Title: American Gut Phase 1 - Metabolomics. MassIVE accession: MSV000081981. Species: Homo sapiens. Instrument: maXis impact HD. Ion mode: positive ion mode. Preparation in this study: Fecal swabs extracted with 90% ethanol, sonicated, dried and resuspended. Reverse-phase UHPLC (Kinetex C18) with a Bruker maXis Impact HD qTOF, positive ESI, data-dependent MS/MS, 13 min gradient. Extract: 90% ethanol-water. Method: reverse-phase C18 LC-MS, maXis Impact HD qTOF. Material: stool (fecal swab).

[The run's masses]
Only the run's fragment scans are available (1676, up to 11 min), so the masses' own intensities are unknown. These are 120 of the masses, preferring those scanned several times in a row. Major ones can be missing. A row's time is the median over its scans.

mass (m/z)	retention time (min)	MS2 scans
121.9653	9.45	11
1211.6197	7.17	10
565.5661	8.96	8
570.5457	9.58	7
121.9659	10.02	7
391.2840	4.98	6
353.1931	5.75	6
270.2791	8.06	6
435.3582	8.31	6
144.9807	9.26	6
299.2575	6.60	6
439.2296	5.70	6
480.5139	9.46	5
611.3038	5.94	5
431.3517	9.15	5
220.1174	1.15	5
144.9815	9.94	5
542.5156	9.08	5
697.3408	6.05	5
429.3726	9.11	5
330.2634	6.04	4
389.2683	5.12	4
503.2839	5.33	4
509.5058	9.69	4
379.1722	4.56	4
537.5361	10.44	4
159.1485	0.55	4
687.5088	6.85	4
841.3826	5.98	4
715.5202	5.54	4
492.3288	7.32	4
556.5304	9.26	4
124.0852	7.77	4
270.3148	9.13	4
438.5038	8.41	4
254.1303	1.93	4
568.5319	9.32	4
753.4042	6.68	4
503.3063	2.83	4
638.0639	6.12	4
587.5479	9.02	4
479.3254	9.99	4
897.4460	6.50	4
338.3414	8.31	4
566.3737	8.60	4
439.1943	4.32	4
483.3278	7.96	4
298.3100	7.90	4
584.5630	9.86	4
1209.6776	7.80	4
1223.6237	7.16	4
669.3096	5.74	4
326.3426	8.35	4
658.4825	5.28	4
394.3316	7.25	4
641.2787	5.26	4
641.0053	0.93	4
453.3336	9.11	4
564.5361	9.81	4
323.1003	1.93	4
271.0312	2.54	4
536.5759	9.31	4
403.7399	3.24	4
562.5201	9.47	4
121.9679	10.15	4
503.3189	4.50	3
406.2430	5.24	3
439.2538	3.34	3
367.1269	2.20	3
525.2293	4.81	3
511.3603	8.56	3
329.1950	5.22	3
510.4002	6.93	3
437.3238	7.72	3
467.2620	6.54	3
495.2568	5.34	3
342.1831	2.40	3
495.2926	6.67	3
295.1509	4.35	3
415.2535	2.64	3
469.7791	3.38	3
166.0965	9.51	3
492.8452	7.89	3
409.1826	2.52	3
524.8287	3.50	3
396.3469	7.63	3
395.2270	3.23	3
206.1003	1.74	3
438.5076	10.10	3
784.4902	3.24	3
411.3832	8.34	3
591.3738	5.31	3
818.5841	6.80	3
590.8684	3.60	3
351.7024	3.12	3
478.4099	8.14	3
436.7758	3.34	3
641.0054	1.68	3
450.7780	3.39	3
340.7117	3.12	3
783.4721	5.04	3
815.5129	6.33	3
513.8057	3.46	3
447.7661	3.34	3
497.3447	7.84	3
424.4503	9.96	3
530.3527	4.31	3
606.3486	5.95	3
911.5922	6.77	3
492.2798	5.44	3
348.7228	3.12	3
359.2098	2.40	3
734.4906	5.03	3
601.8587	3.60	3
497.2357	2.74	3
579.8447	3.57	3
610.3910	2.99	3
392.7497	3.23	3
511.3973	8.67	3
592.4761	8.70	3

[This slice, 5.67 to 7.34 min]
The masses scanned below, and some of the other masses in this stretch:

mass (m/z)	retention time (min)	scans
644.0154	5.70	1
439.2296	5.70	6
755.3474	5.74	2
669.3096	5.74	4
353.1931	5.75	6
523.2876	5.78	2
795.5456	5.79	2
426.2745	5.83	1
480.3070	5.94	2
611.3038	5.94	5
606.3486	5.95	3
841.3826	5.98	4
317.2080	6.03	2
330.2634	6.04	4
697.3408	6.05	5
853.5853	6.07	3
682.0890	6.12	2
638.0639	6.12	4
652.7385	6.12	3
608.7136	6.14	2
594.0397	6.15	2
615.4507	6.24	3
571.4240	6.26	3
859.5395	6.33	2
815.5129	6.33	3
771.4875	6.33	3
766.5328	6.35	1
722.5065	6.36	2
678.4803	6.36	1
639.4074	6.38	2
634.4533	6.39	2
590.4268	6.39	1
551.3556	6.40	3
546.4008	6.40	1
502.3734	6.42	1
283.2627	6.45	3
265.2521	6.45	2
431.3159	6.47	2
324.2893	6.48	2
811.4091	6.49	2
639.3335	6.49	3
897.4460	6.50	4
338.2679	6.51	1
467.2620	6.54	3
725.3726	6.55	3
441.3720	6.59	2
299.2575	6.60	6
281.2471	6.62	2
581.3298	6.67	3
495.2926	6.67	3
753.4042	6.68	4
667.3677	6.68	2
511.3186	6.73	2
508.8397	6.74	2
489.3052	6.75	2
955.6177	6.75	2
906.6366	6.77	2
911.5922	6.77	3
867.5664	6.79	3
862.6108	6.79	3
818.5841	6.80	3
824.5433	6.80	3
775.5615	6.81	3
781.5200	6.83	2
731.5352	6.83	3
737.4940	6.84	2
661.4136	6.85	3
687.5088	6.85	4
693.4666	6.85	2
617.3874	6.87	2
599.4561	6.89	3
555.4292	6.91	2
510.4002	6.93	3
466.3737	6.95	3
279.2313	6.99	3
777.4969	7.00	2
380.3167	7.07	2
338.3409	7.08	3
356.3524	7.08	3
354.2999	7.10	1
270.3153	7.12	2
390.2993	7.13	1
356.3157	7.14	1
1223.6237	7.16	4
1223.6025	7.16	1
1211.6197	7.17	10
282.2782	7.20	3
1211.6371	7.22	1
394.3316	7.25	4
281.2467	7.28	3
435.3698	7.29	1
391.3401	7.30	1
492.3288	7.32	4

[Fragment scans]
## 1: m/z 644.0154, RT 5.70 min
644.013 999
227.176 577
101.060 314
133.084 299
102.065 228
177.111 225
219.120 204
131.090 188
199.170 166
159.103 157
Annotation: By mass alone: 102.065 C3H8N3O+, 101.060 C5H9O2+. Formula: undetermined. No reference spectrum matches.

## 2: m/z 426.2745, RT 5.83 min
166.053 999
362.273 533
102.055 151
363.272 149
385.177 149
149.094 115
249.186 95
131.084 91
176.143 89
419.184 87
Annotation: By mass alone: 131.084 C10H11+, 102.055 C4H8NO2+. Formula: undetermined. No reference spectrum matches.

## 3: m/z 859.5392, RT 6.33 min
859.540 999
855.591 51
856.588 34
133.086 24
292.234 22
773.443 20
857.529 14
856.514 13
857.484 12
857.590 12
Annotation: Ion formula probably C43H80NaO15+. This scan alone may not settle the call.

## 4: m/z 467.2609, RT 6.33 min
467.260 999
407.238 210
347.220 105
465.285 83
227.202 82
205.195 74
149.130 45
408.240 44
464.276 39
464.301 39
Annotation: Ion formula probably C23H40NaO8+.
Peaks:
  205.195 C15H25+
  407.238 C21H36NaO6+
  467.260 C23H40NaO8+ precursor

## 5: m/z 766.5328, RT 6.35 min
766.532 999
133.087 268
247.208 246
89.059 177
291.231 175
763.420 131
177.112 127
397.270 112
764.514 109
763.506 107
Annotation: Ion formula probably C39H76NO13+. This scan alone may not settle the call.

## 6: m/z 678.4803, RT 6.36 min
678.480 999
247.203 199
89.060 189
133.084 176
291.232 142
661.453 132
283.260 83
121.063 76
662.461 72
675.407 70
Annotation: Ion formula probably C35H68NO11+.

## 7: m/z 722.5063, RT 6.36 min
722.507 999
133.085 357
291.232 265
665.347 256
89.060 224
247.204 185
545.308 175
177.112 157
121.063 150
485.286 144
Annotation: Tentatively CCCCCCCCCc1ccc(OCCOCCOCCOCCOCCOCCOCCOCCOCCOCCOCCO)cc1 (C37H68O12, [M+NH4]+).

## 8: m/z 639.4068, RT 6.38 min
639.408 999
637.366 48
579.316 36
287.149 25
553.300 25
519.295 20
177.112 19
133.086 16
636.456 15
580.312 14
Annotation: Ion formula probably C33H60NaO10+.

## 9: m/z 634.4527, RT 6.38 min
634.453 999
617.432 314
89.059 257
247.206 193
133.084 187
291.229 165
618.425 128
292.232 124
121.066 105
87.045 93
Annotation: Ion formula C33H64NO10+; adduct and structure open. This scan alone may not settle the call.

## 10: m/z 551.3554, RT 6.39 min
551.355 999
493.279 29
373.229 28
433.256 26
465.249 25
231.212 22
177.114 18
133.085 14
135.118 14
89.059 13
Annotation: Ion formula C29H52NaO8+; adduct and structure open. This ion alone may not settle the call.

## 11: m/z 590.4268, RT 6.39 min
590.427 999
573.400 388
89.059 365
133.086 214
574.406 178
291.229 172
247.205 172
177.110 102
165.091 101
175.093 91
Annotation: C31H60NO9+; most likely C31H56O9 as [M+NH4]+. No structure assigned.
Peaks:
  165.091 C10H13O2+
  247.205 C17H27O+
  573.400 C31H57O9+
  590.427 C31H60NO9+ precursor
Structure candidates for C31H56O9 [M+NH4]+, most likely first:
  CCCCCCC(C)(C)c1ccc(OCCOCCOCCOCCOCCOCCOCCOCCO)cc1: 0.19
  CCCCCCCCCc1ccc(OCCOCCOCCOCCOCCOCCOCCOCCO)cc1: 0.18
  other: 0.63

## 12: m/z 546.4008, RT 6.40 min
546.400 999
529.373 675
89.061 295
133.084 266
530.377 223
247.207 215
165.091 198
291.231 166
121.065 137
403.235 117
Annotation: C29H56NO8+; most likely C29H52O8 as [M+NH4]+. No structure assigned.
Peaks:
  121.065 C8H9O+
  165.091 C10H13O2+
  291.231 C19H31O2+
  529.373 C29H53O8+
  546.400 C29H56NO8+ precursor
Structure candidates for C29H52O8 [M+NH4]+, most likely first:
  CCCCCCC(C)(C)c1ccc(OCCOCCOCCOCCOCCOCCOCCO)cc1: 0.21
  CCCCCCCCCc1ccc(OCCOCCOCCOCCOCCOCCOCCO)cc1: 0.12
  other: 0.67

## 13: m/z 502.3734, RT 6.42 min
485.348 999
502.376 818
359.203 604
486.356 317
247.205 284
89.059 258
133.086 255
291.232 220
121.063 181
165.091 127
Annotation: By mass alone: 133.086 C6H13O3+, 89.059 C4H9O2+. Possible markers: 133.086 (polyethylene glycol unit), 89.059 (polyethylene glycol unit). Formula: undetermined. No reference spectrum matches.

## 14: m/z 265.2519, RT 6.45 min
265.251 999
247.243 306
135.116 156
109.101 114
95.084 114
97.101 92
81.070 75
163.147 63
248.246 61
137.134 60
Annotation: Ion formula C18H33O+; adduct and structure open. This scan alone may not settle the call.

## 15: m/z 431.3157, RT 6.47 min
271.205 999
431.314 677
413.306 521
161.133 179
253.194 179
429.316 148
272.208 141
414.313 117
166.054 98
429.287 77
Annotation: Ion formula C27H43O4+; adduct and structure open. This scan alone may not settle the call.
Peaks:
  253.194 C19H25+
  271.205 C19H27O+
  413.306 C27H41O3+
  414.313 C27H42O3+•
  431.314 C27H43O4+ precursor

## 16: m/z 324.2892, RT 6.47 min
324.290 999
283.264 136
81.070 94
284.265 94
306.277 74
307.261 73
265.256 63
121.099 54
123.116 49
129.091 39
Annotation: Ion formula C20H38NO2+; adduct and structure open.

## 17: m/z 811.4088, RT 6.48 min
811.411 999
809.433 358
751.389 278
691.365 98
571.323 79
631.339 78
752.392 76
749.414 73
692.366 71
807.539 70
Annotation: Ion formula probably C41H63O16+.

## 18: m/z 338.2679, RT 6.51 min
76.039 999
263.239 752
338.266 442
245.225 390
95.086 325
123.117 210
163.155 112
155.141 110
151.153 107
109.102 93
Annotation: A weak lead: FA 18:2 amide of glycine, C20H35NO3, [M+H]+.
Peaks:
  76.039 C2H6NO2+
  95.086 C7H11+
  109.102 C8H13+
  123.117 C9H15+
  245.225 C18H29+
  338.266 C20H36NO3+ precursor

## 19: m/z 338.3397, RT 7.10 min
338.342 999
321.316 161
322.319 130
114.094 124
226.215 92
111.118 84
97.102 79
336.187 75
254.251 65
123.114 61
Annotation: Ion formula C22H44NO+; adduct and structure open. This scan alone may not settle the call.

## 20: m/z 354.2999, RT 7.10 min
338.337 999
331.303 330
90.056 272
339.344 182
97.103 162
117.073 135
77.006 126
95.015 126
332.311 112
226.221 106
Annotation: Ion formula probably C21H40NO3+. Some main peaks are unassigned, so the spectrum may be mixed.

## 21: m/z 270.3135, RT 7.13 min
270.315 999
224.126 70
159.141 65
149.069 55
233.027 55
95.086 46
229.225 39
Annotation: Ion formula probably C18H40N+. This scan alone may not settle the call.

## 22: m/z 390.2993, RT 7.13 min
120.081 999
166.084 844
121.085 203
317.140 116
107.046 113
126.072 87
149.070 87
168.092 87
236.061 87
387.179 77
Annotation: [M+H]+ of C24H39NO3; probably Phe-C15:0, CCCCCCCCCCCCCCC(=O)NC(Cc1ccccc1)C(=O)O or a near isomer.

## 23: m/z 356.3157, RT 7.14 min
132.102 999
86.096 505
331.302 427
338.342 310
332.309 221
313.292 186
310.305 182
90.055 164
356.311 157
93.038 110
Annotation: C21H42NO3+; most likely C21H41NO3 as [M+H]+. No structure assigned. Class: Carboxylic acids and derivatives.
Peaks:
  86.096 C5H12N+
  90.055 C3H8NO2+
  132.102 C6H14NO2+
  356.311 C21H42NO3+ precursor

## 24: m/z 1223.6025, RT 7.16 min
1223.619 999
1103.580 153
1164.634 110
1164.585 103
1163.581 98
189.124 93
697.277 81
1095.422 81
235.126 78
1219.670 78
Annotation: Ion formula probably C58H95O27+.

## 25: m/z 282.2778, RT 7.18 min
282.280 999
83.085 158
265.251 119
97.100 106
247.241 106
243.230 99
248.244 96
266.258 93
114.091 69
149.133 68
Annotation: Likely the lipid FA 18:1 amide (C18H35NO, [M+H]+).

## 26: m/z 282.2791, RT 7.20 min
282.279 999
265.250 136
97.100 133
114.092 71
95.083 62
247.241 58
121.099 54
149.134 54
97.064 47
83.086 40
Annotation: Ion formula C18H36NO+; adduct and structure open.

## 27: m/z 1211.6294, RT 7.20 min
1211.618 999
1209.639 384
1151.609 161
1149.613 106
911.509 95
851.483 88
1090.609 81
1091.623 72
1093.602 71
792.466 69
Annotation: Losses from the precursor: C2H4O2 to 1151.609. Formula: undetermined. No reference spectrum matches.

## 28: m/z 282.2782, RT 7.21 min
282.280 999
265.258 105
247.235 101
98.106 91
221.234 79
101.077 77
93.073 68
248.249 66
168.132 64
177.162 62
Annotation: Ion formula probably C18H36NO+.

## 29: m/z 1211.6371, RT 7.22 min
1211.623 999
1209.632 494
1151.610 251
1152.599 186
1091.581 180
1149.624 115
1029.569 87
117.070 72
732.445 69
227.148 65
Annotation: Ion formula probably C54H88N14NaO16+.
Peaks:
  117.070 C9H9+
  1151.610 C52H84N14NaO14+
  1211.623 C54H88N14NaO16+ precursor

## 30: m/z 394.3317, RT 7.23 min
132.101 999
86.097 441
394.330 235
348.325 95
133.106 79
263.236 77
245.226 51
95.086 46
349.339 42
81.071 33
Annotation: A weak lead: FA 18:2 amide of leucine, C24H43NO3, [M+H]+.
Peaks:
  86.097 C5H12N+
  95.086 C7H11+
  132.101 C6H14NO2+
  245.226 C18H29+
  263.236 C18H31O+
  348.325 C23H42NO+
  394.330 C24H44NO3+ precursor

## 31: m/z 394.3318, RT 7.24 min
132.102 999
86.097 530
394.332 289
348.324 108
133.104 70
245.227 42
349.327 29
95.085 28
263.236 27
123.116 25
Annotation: A weak lead: FA 18:2 amide of leucine, C24H43NO3, [M+H]+.
Peaks:
  86.097 C5H12N+
  132.102 C6H14NO2+
  245.227 C18H29+
  348.324 C23H42NO+
  394.332 C24H44NO3+ precursor

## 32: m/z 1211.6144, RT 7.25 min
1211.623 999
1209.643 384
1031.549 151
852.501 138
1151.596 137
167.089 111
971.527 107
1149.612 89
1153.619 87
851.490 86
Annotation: Losses from the precursor: C2H4O2 to 1151.596, C6H12O6 to 1031.549. Formula: undetermined. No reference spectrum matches.

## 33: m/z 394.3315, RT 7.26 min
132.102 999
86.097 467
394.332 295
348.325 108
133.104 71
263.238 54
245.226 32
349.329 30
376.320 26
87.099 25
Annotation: A weak lead: FA 18:2 amide of leucine, C24H43NO3, [M+H]+.
Peaks:
  86.097 C5H12N+
  132.102 C6H14NO2+
  348.325 C23H42NO+
  394.332 C24H44NO3+ precursor

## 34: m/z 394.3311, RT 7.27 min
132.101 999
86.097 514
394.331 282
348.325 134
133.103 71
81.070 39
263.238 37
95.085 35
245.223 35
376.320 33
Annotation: A weak lead: FA 18:2 amide of leucine, C24H43NO3, [M+H]+.
Peaks:
  86.097 C5H12N+
  132.101 C6H14NO2+
  348.325 C23H42NO+
  394.331 C24H44NO3+ precursor

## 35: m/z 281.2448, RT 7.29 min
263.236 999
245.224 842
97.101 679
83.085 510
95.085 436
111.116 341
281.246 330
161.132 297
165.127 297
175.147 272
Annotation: Losses from the precursor: 2 H2O to 245.224. By mass alone: 95.085 C7H11+, 83.085 C6H11+. Formula: undetermined. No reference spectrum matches.

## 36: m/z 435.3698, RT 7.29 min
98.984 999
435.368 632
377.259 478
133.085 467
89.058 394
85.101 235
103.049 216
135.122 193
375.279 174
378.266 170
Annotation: Ion formula C24H51O6+; adduct and structure open. This scan alone may not settle the call.

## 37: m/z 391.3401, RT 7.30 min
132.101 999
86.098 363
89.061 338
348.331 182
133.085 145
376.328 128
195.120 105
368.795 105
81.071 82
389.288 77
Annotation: Formula: undetermined. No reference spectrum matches.

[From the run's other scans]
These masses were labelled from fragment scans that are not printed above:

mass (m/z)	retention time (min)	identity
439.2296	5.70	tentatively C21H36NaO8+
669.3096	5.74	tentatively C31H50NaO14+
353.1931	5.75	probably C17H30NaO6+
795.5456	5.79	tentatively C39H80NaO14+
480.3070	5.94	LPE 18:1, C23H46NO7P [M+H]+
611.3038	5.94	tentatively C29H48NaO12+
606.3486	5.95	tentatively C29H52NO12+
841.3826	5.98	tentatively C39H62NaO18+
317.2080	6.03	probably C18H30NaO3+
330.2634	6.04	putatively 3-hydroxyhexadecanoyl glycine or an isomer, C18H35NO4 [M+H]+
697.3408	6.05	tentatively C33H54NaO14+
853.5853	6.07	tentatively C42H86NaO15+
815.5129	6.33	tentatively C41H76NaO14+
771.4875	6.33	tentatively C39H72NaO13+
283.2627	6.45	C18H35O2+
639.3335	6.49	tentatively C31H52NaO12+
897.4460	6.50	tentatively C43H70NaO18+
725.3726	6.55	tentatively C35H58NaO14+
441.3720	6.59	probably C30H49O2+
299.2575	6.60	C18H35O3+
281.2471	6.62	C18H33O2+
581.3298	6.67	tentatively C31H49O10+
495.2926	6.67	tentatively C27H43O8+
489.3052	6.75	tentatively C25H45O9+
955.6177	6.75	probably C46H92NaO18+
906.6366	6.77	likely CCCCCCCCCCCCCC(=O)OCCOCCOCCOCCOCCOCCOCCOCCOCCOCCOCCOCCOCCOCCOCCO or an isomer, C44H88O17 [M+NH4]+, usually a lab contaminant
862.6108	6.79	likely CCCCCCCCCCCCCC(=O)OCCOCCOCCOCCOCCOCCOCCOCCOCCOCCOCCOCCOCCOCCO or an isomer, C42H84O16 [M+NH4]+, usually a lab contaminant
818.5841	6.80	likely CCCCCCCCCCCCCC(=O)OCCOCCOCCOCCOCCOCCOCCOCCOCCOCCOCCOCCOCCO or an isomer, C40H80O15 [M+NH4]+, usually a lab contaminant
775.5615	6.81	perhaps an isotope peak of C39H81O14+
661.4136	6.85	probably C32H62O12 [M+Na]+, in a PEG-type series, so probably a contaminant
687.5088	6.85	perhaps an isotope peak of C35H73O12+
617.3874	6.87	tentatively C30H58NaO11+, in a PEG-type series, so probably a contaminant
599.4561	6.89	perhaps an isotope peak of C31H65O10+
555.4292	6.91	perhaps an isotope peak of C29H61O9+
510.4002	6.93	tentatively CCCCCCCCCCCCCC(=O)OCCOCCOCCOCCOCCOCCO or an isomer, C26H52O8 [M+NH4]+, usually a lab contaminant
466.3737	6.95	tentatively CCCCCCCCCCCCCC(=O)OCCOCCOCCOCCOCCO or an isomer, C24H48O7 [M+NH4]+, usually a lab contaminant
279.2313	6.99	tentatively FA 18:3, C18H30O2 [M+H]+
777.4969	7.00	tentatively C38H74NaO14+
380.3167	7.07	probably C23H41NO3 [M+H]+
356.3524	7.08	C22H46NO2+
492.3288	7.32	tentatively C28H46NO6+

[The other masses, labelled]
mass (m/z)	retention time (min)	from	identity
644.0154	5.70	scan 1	not assigned
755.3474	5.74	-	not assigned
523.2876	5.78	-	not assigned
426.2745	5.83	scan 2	not assigned
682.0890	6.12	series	probably an ethoxylated polymer, one of a series with steps of C2H4O
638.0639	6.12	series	probably an ethoxylated polymer, one of a series with steps of C2H4O
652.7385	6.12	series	probably an ethoxylated polymer, one of a series with steps of C2H4O
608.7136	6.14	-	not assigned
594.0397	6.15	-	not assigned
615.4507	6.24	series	probably an ethoxylated polymer, one of a series with steps of C2H4O
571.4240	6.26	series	probably an ethoxylated polymer, one of a series with steps of C2H4O
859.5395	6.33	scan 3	tentatively C43H80NaO15+
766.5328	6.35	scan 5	tentatively C39H76NO13+, in a PEG-type series, so probably a contaminant
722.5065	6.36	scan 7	tentatively CCCCCCCCCc1ccc(OCCOCCOCCOCCOCCOCCOCCOCCOCCOCCOCCO)cc1, C37H68O12 [M+NH4]+, usually a lab contaminant
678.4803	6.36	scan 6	tentatively C35H68NO11+, in a PEG-type series, so probably a contaminant
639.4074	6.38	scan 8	tentatively C33H60NaO10+
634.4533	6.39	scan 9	probably C33H64NO10+, in a PEG-type series, so probably a contaminant
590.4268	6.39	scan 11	probably C31H56O9 [M+NH4]+, in a PEG-type series, so probably a contaminant
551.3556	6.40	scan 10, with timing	probably [M+Na]+ of the molecule that gives 546.4008 (C29H52O8), in a PEG-type series, so probably a contaminant
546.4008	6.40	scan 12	probably C29H52O8 [M+NH4]+, in a PEG-type series, so probably a contaminant
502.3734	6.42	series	probably an ethoxylated polymer, one of a series with steps of C2H4O
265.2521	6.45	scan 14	probably C18H33O+
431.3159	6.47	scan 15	probably C27H43O4+
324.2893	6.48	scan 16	probably C20H38NO2+
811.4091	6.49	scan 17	tentatively C41H63O16+
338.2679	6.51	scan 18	tentatively FA 18:2 amide of glycine, C20H35NO3 [M+H]+
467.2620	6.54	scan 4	tentatively C23H40NaO8+
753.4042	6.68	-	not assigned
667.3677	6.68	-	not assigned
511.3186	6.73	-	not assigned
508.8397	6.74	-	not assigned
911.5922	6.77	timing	probably [M+Na]+ of the molecule that gives 906.6366 (C44H88O17), usually a lab contaminant
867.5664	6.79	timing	probably [M+Na]+ of the molecule that gives 862.6108 (C42H84O16), usually a lab contaminant
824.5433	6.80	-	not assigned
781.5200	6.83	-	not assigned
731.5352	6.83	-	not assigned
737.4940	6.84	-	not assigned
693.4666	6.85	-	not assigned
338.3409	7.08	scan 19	probably C22H44NO+
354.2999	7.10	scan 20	tentatively C21H40NO3+ (the spectrum may be mixed)
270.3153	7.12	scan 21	tentatively C18H40N+
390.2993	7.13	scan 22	likely Phe-C15:0 or an isomer, C24H39NO3 [M+H]+
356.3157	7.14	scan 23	probably C21H41NO3 [M+H]+
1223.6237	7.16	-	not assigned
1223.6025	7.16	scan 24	tentatively C58H95O27+
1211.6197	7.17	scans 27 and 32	not assigned
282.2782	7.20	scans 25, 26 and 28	likely FA 18:1 amide, C18H35NO [M+H]+, usually a lab contaminant
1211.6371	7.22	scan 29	tentatively C54H88N14NaO16+
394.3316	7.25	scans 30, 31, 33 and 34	tentatively FA 18:2 amide of leucine, C24H43NO3 [M+H]+
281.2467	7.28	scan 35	not assigned
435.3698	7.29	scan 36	probably C24H51O6+
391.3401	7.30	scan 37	not assigned

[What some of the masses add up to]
- At 6.40 min, 2 masses probably come from one molecule, C29H52O8, in a PEG-type series, so probably a contaminant: 546.4008 [M+NH4]+ and 551.3556 [M+Na]+.
- At 6.77 min, 2 masses probably come from one molecule, likely CCCCCCCCCCCCCC(=O)OCCOCCOCCOCCOCCOCCOCCOCCOCCOCCOCCOCCOCCOCCOCCO or an isomer (C44H88O17), usually a lab contaminant: 906.6366 [M+NH4]+ and 911.5922 [M+Na]+.
- At 6.79 min, 2 masses probably come from one molecule, likely CCCCCCCCCCCCCC(=O)OCCOCCOCCOCCOCCOCCOCCOCCOCCOCCOCCOCCOCCOCCO or an isomer (C42H84O16), usually a lab contaminant: 862.6108 [M+NH4]+ and 867.5664 [M+Na]+.